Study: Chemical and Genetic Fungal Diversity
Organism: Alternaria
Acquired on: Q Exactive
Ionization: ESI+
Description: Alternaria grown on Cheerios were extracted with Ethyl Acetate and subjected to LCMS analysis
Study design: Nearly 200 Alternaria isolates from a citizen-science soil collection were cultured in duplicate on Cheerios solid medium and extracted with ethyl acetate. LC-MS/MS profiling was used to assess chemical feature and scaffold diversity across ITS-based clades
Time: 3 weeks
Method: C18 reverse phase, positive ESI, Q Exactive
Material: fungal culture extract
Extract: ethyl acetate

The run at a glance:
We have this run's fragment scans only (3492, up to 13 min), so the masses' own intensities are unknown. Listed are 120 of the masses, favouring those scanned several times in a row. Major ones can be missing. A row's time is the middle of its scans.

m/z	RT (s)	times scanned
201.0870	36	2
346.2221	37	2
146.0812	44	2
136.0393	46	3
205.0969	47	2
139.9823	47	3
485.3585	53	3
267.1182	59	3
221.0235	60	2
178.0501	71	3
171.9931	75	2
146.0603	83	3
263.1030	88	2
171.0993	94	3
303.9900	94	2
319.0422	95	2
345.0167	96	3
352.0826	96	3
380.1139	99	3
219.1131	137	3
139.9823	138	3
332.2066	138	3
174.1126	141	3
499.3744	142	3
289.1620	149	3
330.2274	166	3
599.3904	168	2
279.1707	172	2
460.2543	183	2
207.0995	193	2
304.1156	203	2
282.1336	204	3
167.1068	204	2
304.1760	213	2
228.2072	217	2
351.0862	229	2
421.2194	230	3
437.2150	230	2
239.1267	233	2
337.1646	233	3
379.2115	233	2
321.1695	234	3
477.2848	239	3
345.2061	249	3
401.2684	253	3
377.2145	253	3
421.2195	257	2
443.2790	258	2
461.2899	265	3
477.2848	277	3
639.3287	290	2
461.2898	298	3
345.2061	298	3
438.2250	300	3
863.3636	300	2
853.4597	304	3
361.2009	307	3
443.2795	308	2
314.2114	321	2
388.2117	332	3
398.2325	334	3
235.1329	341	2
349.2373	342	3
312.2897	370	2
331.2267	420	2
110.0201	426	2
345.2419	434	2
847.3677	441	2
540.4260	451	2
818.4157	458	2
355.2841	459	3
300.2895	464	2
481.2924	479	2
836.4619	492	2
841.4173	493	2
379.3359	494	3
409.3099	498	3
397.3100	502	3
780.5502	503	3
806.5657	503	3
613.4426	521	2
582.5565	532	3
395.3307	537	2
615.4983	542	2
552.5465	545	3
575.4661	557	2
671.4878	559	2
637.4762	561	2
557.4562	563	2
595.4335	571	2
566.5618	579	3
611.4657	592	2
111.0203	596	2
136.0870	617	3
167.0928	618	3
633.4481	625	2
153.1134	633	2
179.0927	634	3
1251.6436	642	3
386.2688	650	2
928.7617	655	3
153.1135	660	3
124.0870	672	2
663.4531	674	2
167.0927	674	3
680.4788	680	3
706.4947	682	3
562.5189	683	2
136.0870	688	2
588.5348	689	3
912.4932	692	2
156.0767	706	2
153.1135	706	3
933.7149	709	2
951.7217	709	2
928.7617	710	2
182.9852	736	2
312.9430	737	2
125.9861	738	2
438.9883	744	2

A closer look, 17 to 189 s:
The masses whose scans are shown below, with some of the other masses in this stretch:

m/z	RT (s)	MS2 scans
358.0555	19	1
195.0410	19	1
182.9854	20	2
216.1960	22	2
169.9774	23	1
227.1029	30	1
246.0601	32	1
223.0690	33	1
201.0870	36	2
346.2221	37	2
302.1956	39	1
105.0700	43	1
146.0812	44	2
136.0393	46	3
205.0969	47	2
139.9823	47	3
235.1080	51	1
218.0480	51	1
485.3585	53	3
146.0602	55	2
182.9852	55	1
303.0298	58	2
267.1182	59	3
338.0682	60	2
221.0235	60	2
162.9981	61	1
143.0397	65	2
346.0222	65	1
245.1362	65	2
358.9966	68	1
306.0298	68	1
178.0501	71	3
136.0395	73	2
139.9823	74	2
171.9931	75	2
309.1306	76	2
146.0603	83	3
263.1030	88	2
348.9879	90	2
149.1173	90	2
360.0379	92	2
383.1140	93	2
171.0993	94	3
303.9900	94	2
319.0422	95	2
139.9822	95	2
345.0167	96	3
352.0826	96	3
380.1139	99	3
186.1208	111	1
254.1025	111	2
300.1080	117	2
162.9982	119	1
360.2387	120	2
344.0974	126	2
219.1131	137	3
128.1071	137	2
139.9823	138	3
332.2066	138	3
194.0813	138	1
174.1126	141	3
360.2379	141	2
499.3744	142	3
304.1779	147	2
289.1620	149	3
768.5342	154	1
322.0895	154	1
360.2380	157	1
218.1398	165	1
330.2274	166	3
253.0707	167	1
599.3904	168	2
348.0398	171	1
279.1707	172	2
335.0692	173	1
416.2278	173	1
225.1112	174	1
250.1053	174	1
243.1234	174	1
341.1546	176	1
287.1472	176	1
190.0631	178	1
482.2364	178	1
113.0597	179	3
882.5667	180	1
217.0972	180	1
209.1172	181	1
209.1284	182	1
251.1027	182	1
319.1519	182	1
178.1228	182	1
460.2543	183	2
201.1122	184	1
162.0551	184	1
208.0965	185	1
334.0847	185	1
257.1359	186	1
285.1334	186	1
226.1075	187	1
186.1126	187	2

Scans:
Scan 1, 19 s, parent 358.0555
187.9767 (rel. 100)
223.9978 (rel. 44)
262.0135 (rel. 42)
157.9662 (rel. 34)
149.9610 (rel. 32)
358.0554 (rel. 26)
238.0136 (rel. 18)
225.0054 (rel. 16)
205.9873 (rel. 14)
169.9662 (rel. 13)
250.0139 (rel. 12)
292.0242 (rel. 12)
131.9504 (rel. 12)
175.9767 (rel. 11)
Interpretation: Reads as inorganic or metal-containing ion.

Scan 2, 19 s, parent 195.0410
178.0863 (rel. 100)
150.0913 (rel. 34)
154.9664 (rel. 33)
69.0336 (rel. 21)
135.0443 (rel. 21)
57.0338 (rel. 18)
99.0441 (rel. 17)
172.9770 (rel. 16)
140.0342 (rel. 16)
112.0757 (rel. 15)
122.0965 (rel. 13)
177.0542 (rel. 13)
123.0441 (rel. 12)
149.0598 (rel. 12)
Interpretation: By mass alone: 140.0342 C6H6NO3+, 123.0441 C7H7O2+, 99.0441 C5H7O2+, 69.0336 C4H5O+, 57.0338 C3H5O+.

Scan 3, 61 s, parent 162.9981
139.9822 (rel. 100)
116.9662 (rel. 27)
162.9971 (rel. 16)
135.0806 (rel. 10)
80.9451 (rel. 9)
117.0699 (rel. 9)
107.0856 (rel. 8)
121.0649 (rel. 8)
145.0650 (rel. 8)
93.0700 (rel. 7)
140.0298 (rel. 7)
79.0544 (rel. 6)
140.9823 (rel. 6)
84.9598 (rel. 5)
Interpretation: Unassigned.

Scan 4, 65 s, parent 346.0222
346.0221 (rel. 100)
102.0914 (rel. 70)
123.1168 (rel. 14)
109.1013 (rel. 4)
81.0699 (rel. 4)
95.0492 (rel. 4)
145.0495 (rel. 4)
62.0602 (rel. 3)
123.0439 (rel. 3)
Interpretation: By mass alone: 145.0495 C6H9O4+, 123.1168 C9H15+, 109.1013 C8H13+, 102.0914 C5H12NO+, 95.0492 C6H7O+, 81.0699 C6H9+.

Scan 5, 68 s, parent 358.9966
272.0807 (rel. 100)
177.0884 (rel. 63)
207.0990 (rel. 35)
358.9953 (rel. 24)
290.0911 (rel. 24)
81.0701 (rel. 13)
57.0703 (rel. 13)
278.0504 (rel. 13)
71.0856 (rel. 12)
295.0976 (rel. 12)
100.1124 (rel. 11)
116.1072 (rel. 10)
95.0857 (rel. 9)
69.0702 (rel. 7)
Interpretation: Best ion formula, uncertain: C12H14Cl2KN2O4+. This ion alone may not settle the call. Much of the strong signal is not assigned to this ion.

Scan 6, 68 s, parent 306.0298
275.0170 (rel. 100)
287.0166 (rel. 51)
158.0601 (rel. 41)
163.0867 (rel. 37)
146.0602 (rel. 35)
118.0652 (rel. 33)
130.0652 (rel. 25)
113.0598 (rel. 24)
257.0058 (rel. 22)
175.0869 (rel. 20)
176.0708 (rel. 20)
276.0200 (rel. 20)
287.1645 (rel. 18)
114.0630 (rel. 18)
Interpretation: By mass alone: 118.0652 C8H8N+, 113.0598 C6H9O2+.

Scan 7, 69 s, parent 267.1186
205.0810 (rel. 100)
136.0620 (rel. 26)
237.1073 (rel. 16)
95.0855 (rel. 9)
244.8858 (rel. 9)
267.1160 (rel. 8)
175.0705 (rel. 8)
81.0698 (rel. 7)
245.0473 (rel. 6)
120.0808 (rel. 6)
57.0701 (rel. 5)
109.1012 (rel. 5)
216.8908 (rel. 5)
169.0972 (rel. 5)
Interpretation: Best ion formula, uncertain: C8H16N6NaO3+. This scan alone may not settle the call.
Fragment ions:
  57.0701 = C4H9+
  136.0620 = C5H6N5+
  205.0810 = C6H10N6NaO+ (loss of C2H6O2)
  237.1073 = C7H14N6NaO2+ (loss of CH2O)
  267.1160 = precursor
Ranked candidates for C8H16N6O3 [M+Na]+:
  COCN(COC)c1nc(N)nc(NCO)n1, p=0.29
  COCNc1nc(NCO)nc(NCOC)n1, p=0.06
  COCNc1nc(N)nc(N(CO)COC)n1, p=0.03
  none of these, p=0.62

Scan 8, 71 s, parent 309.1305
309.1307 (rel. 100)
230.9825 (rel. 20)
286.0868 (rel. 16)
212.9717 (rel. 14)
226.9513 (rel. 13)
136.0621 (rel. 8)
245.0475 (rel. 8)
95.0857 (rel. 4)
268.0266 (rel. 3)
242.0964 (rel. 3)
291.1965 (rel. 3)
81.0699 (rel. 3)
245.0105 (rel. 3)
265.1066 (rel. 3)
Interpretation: Best ion formula, uncertain: C14H22NaO6+. This scan alone may not settle the call.

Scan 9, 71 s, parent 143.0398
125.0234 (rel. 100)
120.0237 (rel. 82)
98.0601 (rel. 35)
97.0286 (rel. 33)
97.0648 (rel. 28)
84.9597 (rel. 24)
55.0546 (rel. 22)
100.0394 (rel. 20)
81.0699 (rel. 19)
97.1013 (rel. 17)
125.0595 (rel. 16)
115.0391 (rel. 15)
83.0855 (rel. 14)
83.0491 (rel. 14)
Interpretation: By mass alone: 98.0601 C5H8NO+, 97.0648 C6H9O+, 83.0491 C5H7O+, 81.0699 C6H9+.

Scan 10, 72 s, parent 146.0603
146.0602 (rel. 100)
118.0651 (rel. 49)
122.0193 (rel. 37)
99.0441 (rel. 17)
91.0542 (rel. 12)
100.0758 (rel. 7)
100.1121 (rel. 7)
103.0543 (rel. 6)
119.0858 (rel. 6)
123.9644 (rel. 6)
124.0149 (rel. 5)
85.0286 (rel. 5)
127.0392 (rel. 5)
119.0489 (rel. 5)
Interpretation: Best ion formula, uncertain: C9H8NO+.

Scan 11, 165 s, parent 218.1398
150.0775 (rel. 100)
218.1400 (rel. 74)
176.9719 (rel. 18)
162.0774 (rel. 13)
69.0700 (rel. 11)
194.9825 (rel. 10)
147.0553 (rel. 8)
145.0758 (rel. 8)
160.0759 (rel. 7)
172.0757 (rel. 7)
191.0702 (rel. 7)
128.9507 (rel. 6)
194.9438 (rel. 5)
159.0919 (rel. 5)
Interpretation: Likely formula C11H15N5 ([M+H]+, ion C11H16N5+).
Fragment ions:
  69.0700 = C5H9+
  145.0758 = C9H9N2+ (loss of C2H7N3)
  150.0775 = C6H8N5+ (loss of C5H8)
  159.0919 = C10H11N2+ (loss of CH5N3)
  162.0774 = C7H8N5+ (loss of C4H8)
  218.1400 = precursor
Ranked candidates for C11H15N5 [M+H]+:
  9-methyl-N-(3-methylbut-2-enyl)purin-6-amine, CC(C)=CCNc1ncnc2c1ncn2C, p=0.18
  N-methyl-N-(3-methylbut-2-enyl)-7H-purin-6-amine, CC(C)=CCN(C)c1ncnc2nc[nH]c12, p=0.10
  CC(C)=CCNc1ncnc2c1cnn2C, p=0.07
  7-methyl-N-(3-methylbut-2-enyl)purin-6-amine, CC(C)=CCNc1ncnc2ncn(C)c12, p=0.06
  none of these, p=0.59

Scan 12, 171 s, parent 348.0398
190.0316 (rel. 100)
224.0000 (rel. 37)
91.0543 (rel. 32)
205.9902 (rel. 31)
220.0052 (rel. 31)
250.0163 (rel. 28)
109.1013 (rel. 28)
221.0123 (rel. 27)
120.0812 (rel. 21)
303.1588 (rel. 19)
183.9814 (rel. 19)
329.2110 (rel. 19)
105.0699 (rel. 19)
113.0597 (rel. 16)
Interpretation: By mass alone: 120.0812 C8H10N+, 113.0597 C6H9O2+, 109.1013 C8H13+, 105.0699 C8H9+, 91.0543 C7H7+. Often a marker: 120.0812 (phenylalanine immonium), 91.0543 (benzyl or tropylium); isomers are possible.

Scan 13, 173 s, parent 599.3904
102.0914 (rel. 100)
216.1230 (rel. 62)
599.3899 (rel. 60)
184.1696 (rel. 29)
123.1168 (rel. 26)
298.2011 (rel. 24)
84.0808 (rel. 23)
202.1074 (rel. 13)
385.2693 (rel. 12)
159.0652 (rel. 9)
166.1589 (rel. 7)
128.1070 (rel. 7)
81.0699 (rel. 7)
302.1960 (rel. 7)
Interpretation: Tentative formulas, best first: C31H55N2O9+ 0.67. Under C31H55N2O9+: peaks explained: 385.2693 C20H37N2O5+, 302.1960 C15H28NO5+, 298.2011 C16H28NO4+, 216.1230 C10H18NO4+, 202.1074 C9H16NO4+, 184.1696 C11H22NO+, 166.1589 C11H20N+, 159.0652 C7H11O4+, 128.1070 C7H14NO+, 123.1168 C9H15+, 102.0914 C5H12NO+, 84.0808 C5H10N+, 81.0699 C6H9+.

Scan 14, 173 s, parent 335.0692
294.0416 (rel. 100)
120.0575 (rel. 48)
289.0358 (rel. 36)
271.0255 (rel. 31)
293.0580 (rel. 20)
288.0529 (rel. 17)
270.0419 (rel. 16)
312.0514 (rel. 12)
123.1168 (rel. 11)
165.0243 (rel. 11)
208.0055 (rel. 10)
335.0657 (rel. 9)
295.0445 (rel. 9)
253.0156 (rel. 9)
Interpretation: Likely iron adduct ion: FeC14H19N2O4+.

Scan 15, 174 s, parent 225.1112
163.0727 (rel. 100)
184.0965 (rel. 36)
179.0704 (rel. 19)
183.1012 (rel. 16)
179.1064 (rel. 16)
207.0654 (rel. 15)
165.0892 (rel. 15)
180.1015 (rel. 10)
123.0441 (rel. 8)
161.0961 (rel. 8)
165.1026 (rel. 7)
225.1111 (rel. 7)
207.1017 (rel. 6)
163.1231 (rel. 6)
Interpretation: Best ion formula, uncertain: C12H17O4+. This scan alone may not settle the call. Much of the strong signal is not assigned to this ion.

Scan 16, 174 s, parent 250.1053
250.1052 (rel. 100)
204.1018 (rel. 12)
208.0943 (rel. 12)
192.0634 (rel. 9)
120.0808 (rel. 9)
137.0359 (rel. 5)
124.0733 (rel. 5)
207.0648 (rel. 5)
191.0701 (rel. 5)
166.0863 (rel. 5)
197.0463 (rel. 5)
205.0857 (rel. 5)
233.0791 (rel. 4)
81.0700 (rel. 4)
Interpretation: Best ion formula, uncertain: C11H17NNaO4+.
Fragment ions:
  81.0700 = C6H9+
  120.0808 = C8H10N+
  124.0733 = C5H11NNaO+
  166.0863 = C9H12NO2+ (loss of C2H5NaO2)
  191.0701 = C11H11O3+
  192.0634 = C8H11NNaO3+ (loss of C3H6O)
  208.0943 = C9H15NNaO3+ (loss of C2H2O)
  233.0791 = C11H14NaO4+ (loss of NH3)
  250.1052 = precursor

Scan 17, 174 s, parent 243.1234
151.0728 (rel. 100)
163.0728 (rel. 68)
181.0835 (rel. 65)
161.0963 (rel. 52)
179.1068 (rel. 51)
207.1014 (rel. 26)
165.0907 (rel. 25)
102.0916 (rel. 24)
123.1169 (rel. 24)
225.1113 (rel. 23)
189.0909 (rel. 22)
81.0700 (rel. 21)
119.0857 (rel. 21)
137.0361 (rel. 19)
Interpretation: Best ion formula, uncertain: C12H19O5+. This scan alone may not settle the call.

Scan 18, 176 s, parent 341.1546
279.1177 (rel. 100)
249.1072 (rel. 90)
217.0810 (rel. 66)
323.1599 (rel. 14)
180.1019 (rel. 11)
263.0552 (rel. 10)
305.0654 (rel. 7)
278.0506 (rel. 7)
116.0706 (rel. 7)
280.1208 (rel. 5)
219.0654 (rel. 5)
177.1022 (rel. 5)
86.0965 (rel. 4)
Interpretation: Likely formula C11H22N6O5 ([M+Na]+, ion C11H22N6NaO5+).
Fragment ions:
  86.0965 = C5H12N+
  116.0706 = C5H10NO2+
  249.1072 = C8H14N6NaO2+ (loss of C3H8O3)
  279.1177 = C9H16N6NaO3+ (loss of C2H6O2)
Ranked candidates for C11H22N6O5 [M+Na]+:
  COCNc1nc(N(CO)COC)nc(N(CO)COC)n1, p=0.20
  COCN(CO)c1nc(NCO)nc(N(COC)COC)n1, p=0.17
  none of these, p=0.63

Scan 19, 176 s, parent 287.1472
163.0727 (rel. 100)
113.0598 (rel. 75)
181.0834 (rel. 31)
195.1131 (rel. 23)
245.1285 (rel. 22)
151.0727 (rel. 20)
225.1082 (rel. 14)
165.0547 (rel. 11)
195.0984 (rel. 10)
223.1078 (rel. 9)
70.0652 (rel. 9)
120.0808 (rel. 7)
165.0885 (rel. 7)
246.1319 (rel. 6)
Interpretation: By mass alone: 120.0808 C8H10N+, 113.0598 C6H9O2+, 70.0652 C4H8N+.

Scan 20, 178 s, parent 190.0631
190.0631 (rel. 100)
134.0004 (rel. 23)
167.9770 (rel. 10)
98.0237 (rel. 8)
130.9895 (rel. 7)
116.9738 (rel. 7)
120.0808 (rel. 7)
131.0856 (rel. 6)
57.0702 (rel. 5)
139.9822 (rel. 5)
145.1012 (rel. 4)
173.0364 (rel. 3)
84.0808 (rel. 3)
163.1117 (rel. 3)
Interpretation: Likely formula C8H12ClNO2 ([M+H]+, ion C8H13ClNO2+).
Fragment ions:
  57.0702 = C4H9+
  84.0808 = C5H10N+
  98.0237 = C4H4NO2+ (loss of C4H9Cl)
  116.9738 = C4H2ClO2+ (loss of C4H11N)
  120.0808 = C8H10N+
  130.9895 = C5H4ClO2+ (loss of C3H9N)
  134.0004 = C4H5ClNO2+ (loss of C4H8)
  173.0364 = C8H10ClO2+ (loss of NH3)
  190.0631 = precursor

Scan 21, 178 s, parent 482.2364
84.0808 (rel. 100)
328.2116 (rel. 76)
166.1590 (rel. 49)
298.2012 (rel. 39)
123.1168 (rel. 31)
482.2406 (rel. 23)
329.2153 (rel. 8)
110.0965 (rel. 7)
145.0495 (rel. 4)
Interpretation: Likely formula C22H37NO9 ([M+Na]+, ion C22H37NNaO9+). This ion alone may not settle the call.
Fragment ions:
  84.0808 = C5H10N+
  110.0965 = C7H12N+
  123.1168 = C9H15+
  145.0495 = C6H9O4+
  166.1590 = C11H20N+
  298.2012 = C16H28NO4+
  328.2116 = C17H30NO5+
  482.2406 = precursor

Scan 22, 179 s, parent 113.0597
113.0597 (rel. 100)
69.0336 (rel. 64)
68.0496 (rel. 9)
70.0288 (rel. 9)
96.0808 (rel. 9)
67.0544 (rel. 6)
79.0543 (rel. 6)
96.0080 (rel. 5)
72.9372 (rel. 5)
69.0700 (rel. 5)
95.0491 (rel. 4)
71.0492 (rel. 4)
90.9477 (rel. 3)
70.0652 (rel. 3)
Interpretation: Tentatively (Hydroxyethyl)methacrylate, C=C(C)C(=O)OCCO (C6H10O3, [M+H-H2O]+).
Fragment ions:
  67.0544 = C5H7+ (loss of CH2O2)
  69.0336 = C4H5O+ (loss of C2H4O)
  69.0700 = C5H9+ (loss of CO2)
  71.0492 = C4H7O+ (loss of C2H2O)
  95.0491 = C6H7O+ (loss of H2O)
  113.0597 = precursor
Ranked candidates for C6H10O3 [M+H-H2O]+:
  (Hydroxyethyl)methacrylate, C=C(C)C(=O)OCCO, p=0.65
  none of these, p=0.35

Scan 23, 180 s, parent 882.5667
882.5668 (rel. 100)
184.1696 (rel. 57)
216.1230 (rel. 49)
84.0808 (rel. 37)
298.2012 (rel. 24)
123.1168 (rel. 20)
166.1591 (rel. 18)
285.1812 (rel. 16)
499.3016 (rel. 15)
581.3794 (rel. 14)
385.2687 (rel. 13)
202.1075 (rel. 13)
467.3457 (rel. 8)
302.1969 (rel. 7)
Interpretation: By mass alone: 166.1591 C11H20N+, 123.1168 C9H15+, 84.0808 C5H10N+. Often a marker: 84.0808 (lysine or pipecolate immonium); isomers are possible.

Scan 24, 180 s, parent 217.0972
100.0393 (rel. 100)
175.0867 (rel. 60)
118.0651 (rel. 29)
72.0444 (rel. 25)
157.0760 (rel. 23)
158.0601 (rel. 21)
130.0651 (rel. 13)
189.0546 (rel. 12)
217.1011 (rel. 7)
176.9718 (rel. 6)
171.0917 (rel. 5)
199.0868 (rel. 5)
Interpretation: [M+H]+ of C12H12N2O2, probably N-Acetyl-beta-oxotryptamine, CC(=O)NCC(=O)c1c[nH]c2ccccc12.
Fragment ions:
  72.0444 = C3H6NO+
  100.0393 = C4H6NO2+
  118.0651 = C8H8N+ (loss of C4H5NO2)
  130.0651 = C9H8N+ indolylmethyl (quinolinium)
  157.0760 = C10H9N2+ (loss of C2H4O2)
  158.0601 = C10H8NO+ (loss of C2H5NO)
  171.0917 = C11H11N2+ (loss of CH2O2)
  175.0867 = C10H11N2O+ (loss of C2H2O)
  199.0868 = C12H11N2O+ (loss of H2O)
Ranked candidates for C12H12N2O2 [M+H]+:
  N-Acetyl-beta-oxotryptamine, CC(=O)NCC(=O)c1c[nH]c2ccccc12, p=0.70
  N-[(1S)-1-(1H-indol-3-yl)-2-oxoethyl]acetamide, CC(=O)NC(C=O)c1c[nH]c2ccccc12, p=0.04
  none of these, p=0.26

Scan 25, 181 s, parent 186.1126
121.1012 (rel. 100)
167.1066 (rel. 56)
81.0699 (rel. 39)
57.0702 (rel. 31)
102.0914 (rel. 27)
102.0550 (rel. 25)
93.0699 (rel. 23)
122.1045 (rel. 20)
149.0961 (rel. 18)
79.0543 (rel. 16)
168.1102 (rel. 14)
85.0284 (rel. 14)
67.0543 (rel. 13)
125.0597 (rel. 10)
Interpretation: Ion formula C9H16NO3+; adduct and structure open. This scan alone may not settle the call.

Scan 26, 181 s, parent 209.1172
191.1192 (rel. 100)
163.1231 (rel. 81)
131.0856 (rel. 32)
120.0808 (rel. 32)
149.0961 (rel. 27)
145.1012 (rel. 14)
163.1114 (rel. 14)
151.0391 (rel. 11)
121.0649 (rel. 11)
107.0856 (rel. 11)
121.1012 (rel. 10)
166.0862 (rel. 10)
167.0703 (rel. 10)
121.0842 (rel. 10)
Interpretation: Neutral losses: C3H6 to 167.0703, CH2O2 to 163.1114, C2H4O2 to 149.0961, CH2O2 + H2O to 145.1012. By mass alone: 163.1231 C10H15N2+, 163.1114 C11H15O+, 149.0961 C10H13O+, 145.1012 C11H13+, 131.0856 C10H11+, 121.0649 C8H9O+, 107.0856 C8H11+.

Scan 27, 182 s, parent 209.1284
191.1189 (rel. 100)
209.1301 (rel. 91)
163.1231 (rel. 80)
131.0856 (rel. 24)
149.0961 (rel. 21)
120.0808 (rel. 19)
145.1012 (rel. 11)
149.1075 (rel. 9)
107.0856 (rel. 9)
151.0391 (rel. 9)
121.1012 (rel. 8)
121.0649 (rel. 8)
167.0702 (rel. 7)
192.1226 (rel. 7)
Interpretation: Neutral losses: H2O to 191.1189, CH2O2 to 163.1231. Tentative formulas, best first: C11H17N2O2+ 0.88. If right, neutral C11H16N2O2, [M+H]+. Under C11H17N2O2+: assigned ions: 191.1189 C11H15N2O+, 163.1231 C10H15N2+, 149.1075 C9H13N2+, 149.0961 C10H13O+, 131.0856 C10H11+, 121.0649 C8H9O+, 120.0808 C8H10N+, 107.0856 C8H11+.

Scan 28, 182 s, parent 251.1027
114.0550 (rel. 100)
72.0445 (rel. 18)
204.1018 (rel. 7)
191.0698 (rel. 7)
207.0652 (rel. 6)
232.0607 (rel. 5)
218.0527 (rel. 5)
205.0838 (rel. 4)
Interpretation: Likely formula C12H14N2O4 ([M+H]+, ion C12H15N2O4+).
Fragment ions:
  72.0445 = C3H6NO+
  114.0550 = C5H8NO2+
  191.0698 = C11H11O3+ (loss of CH4N2O)
  207.0652 = C11H11O4+ (loss of CH4N2)
Ranked candidates for C12H14N2O4 [M+H]+:
  3-acetamido-N-(1,3-benzodioxol-5-yl)propanamide, CC(=O)NCCC(=O)Nc1ccc2c(c1)OCO2, p=0.13
  none of these, p=0.87

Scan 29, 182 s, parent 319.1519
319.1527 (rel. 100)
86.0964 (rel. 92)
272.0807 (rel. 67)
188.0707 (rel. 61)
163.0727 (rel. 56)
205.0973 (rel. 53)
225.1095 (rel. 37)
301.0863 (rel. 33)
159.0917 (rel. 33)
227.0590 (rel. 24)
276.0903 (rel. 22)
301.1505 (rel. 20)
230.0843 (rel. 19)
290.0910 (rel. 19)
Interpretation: By mass alone: 159.0917 C10H11N2+, 86.0964 C5H12N+. Often a marker: 159.0917 (tryptophan immonium), 86.0964 (leucine or isoleucine immonium); isomers are possible.

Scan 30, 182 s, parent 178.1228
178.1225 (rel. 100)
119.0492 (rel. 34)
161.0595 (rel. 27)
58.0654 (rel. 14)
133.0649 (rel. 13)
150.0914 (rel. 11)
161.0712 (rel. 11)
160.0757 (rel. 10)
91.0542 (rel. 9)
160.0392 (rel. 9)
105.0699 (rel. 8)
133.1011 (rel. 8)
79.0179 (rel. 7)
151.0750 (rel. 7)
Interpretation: Ion formula C11H16NO+; adduct and structure open.
Fragment ions:
  58.0654 = C3H8N+
  79.0179 = C5H3O+ (loss of C6H13N)
  91.0542 = C7H7+ (loss of C4H9NO)
  105.0699 = C8H9+ (loss of C3H7NO)
  119.0492 = C8H7O+ (loss of C3H9N)
  133.0649 = C9H9O+ (loss of C2H7N)
  133.1011 = C10H13+ (loss of CH3NO)
  150.0914 = C9H12NO+ (loss of C2H4)
  178.1225 = precursor
Ranked candidates for C11H16NO [M]+:
  (2-formylphenyl)methyl-trimethylazanium, C[N+](C)(C)Cc1ccccc1C=O, p=0.25
  trimethyl(phenacyl)azanium, C[N+](C)(C)CC(=O)c1ccccc1, p=0.04
  (3-formylphenyl)methyl-trimethylazanium, C[N+](C)(C)Cc1cccc(C=O)c1, p=0.03
  none of these, p=0.68

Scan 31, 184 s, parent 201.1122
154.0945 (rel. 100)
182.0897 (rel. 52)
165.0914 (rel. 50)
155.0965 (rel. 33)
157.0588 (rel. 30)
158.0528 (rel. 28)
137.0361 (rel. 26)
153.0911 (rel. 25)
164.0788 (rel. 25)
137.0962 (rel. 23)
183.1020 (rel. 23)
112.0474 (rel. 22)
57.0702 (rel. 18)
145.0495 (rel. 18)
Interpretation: Best ion formula, uncertain: C10H17O4+.

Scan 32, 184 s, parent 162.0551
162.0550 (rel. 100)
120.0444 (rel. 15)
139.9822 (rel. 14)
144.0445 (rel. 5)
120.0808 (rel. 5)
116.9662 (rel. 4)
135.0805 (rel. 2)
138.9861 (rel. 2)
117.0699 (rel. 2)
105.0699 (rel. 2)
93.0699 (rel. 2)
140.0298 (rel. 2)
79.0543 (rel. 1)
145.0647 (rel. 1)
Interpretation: Best ion formula, uncertain: C9H8NO2+.

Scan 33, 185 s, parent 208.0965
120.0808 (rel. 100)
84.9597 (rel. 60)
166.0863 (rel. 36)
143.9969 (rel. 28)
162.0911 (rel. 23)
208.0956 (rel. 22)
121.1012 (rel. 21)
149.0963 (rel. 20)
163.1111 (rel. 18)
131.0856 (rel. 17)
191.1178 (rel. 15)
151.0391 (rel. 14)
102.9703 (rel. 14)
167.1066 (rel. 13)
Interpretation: Likely formula C11H13NO3 ([M+H]+, ion C11H14NO3+).
Fragment ions:
  120.0808 = C8H10N+ (loss of C3H4O3)
  131.0856 = C10H11+ (loss of CH3NO3)
  149.0963 = C10H13O+ (loss of CHNO2)
  151.0391 = C8H7O3+ (loss of C3H7N)
  162.0911 = C10H12NO+ (loss of CH2O2)
  166.0863 = C9H12NO2+ (loss of C2H2O)
  208.0956 = precursor
Ranked candidates for C11H13NO3 [M+H]+:
  N-acetylphenylalanine, CC(=O)NC(Cc1ccccc1)C(=O)O, p=0.26
  none of these, p=0.74

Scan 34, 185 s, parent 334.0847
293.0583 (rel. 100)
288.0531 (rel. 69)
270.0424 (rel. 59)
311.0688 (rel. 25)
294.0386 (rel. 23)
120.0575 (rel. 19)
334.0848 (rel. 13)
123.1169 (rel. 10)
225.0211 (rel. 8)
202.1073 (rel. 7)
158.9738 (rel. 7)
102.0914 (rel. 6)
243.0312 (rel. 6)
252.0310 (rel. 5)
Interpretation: By mass alone: 123.1169 C9H15+, 102.0914 C5H12NO+.

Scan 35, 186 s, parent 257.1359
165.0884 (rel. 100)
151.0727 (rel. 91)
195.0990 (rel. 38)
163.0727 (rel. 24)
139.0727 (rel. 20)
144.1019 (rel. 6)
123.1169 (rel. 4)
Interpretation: Best ion formula, uncertain: C9H17N6O3+.
Fragment ions:
  163.0727 = C6H7N6+
  165.0884 = C6H9N6+ (loss of C3H8O3)
  195.0990 = C7H11N6O+ (loss of C2H6O2)
Ranked candidates for C9H16N6O3 [M+H]+:
  COCNc1nc(NCC=O)nc(NCOC)n1, p=0.11
  N-[4,6-bis(methoxymethylamino)-1,3,5-triazin-2-yl]acetamide, COCNc1nc(NCOC)nc(NC(C)=O)n1, p=0.05
  none of these, p=0.84

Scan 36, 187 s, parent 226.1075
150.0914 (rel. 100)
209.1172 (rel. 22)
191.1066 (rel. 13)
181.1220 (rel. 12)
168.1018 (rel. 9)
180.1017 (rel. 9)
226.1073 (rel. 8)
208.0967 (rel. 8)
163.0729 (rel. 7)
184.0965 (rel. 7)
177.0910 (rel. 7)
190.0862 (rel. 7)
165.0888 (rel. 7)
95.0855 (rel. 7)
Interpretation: Likely formula C11H15NO4 ([M+H]+, ion C11H16NO4+).
Fragment ions:
  95.0855 = C7H11+
  150.0914 = C9H12NO+ (loss of C2H4O3)
  168.1018 = C9H14NO2+ (loss of C2H2O2)
  180.1017 = C10H14NO2+ (loss of CH2O2)
  184.0965 = C9H14NO3+ (loss of C2H2O)
  190.0862 = C11H12NO2+ (loss of 2 H2O)
  208.0967 = C11H14NO3+ (loss of H2O)
  226.1073 = precursor
Ranked candidates for C11H15NO4 [M+H]+:
  O=C(O)CCCCn1cccc1C(=O)CO (in silico), p=0.15
  none of these, p=0.85

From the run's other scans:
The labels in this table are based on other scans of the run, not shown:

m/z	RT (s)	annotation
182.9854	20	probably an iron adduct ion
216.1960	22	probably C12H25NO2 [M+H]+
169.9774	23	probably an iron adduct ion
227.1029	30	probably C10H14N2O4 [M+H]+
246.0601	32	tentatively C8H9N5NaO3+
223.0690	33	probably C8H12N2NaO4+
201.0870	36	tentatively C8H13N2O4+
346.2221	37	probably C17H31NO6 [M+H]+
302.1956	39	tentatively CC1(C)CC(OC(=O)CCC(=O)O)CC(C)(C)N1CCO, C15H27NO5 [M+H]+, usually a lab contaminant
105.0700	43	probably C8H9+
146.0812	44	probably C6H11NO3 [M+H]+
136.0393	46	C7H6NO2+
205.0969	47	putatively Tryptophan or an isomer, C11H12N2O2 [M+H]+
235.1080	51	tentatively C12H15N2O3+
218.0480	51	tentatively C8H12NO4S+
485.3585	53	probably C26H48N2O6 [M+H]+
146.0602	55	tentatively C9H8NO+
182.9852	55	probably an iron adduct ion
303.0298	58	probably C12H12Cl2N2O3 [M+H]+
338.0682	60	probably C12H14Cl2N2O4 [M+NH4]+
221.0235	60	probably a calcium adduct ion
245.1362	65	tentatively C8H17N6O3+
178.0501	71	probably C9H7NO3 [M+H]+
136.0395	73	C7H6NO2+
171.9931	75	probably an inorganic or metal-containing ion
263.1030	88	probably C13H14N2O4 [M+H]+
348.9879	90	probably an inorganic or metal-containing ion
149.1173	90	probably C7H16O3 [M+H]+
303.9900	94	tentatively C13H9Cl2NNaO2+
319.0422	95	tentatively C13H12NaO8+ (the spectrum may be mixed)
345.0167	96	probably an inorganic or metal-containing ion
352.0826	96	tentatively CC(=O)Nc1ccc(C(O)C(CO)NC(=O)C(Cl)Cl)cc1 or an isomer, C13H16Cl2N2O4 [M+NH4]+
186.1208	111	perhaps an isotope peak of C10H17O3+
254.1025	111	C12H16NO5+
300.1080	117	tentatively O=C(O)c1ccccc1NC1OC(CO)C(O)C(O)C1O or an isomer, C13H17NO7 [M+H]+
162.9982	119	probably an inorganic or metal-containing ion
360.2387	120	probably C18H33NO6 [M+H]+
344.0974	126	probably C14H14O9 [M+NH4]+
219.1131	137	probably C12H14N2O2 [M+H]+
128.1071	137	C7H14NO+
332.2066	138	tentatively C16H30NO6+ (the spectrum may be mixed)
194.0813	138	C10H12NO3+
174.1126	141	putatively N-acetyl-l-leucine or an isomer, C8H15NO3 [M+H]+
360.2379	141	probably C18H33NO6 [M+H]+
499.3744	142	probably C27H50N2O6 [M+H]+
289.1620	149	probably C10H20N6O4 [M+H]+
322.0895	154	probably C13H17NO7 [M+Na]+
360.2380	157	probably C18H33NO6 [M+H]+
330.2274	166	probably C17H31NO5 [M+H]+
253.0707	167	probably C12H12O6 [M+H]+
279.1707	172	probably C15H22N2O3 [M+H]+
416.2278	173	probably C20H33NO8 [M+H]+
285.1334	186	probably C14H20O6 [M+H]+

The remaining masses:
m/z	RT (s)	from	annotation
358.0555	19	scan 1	probably an inorganic or metal-containing ion
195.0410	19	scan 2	no label
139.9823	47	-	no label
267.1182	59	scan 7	tentatively C8H16N6NaO3+
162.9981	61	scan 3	no label
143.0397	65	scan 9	no label
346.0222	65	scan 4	no label
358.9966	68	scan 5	tentatively C12H14Cl2KN2O4+ (the spectrum may be mixed)
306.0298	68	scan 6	no label
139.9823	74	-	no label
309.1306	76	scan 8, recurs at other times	tentatively C14H22NaO6+ (perhaps background, or a peak's tail)
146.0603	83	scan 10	tentatively C9H8NO+
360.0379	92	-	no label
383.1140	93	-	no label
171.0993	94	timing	probably [M+Na]+ of the molecule that gives 149.1173 (C7H16O3)
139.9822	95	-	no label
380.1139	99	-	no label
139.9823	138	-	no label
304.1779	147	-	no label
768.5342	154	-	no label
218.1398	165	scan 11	probably C11H15N5 [M+H]+
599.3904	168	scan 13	no label
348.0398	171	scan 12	no label
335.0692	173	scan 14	probably an iron adduct ion
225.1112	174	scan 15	tentatively C12H17O4+ (the spectrum may be mixed)
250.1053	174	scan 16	tentatively C11H17NNaO4+
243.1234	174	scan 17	tentatively C12H19O5+
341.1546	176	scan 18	probably C11H22N6O5 [M+Na]+
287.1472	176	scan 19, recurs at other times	no label (perhaps background, or a peak's tail)
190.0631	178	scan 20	probably C8H12ClNO2 [M+H]+
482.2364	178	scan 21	probably C22H37NO9 [M+Na]+
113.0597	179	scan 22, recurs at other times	tentatively (Hydroxyethyl)methacrylate, C6H10O3 [M+H-H2O]+, usually a lab contaminant (perhaps background, or a peak's tail)
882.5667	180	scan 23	no label
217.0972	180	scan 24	likely N-Acetyl-beta-oxotryptamine, C12H12N2O2 [M+H]+
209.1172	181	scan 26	no label
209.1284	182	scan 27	no label
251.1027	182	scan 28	probably C12H14N2O4 [M+H]+
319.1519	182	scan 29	no label
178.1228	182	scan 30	C11H16NO+
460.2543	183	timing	probably [M+H]+ of the molecule that gives 482.2364 (C22H37NO9)
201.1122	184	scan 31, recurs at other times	tentatively C10H17O4+ (perhaps background, or a peak's tail)
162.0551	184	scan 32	tentatively C9H8NO2+
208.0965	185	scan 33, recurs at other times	probably C11H13NO3 [M+H]+ (perhaps background, or a peak's tail)
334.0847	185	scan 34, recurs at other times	no label (perhaps background, or a peak's tail)
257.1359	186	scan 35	tentatively C9H17N6O3+
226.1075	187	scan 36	probably C11H15NO4 [M+H]+
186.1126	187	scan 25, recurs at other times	probably C9H16NO3+ (perhaps background, or a peak's tail)

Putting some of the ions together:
- At 90 s, 2 masses probably come from one molecule, C7H16O3: 149.1173 [M+H]+ and 171.0993 [M+Na]+.
- At 178 s, 2 masses probably come from one molecule, C22H37NO9: 482.2364 [M+Na]+ and 460.2543 [M+H]+.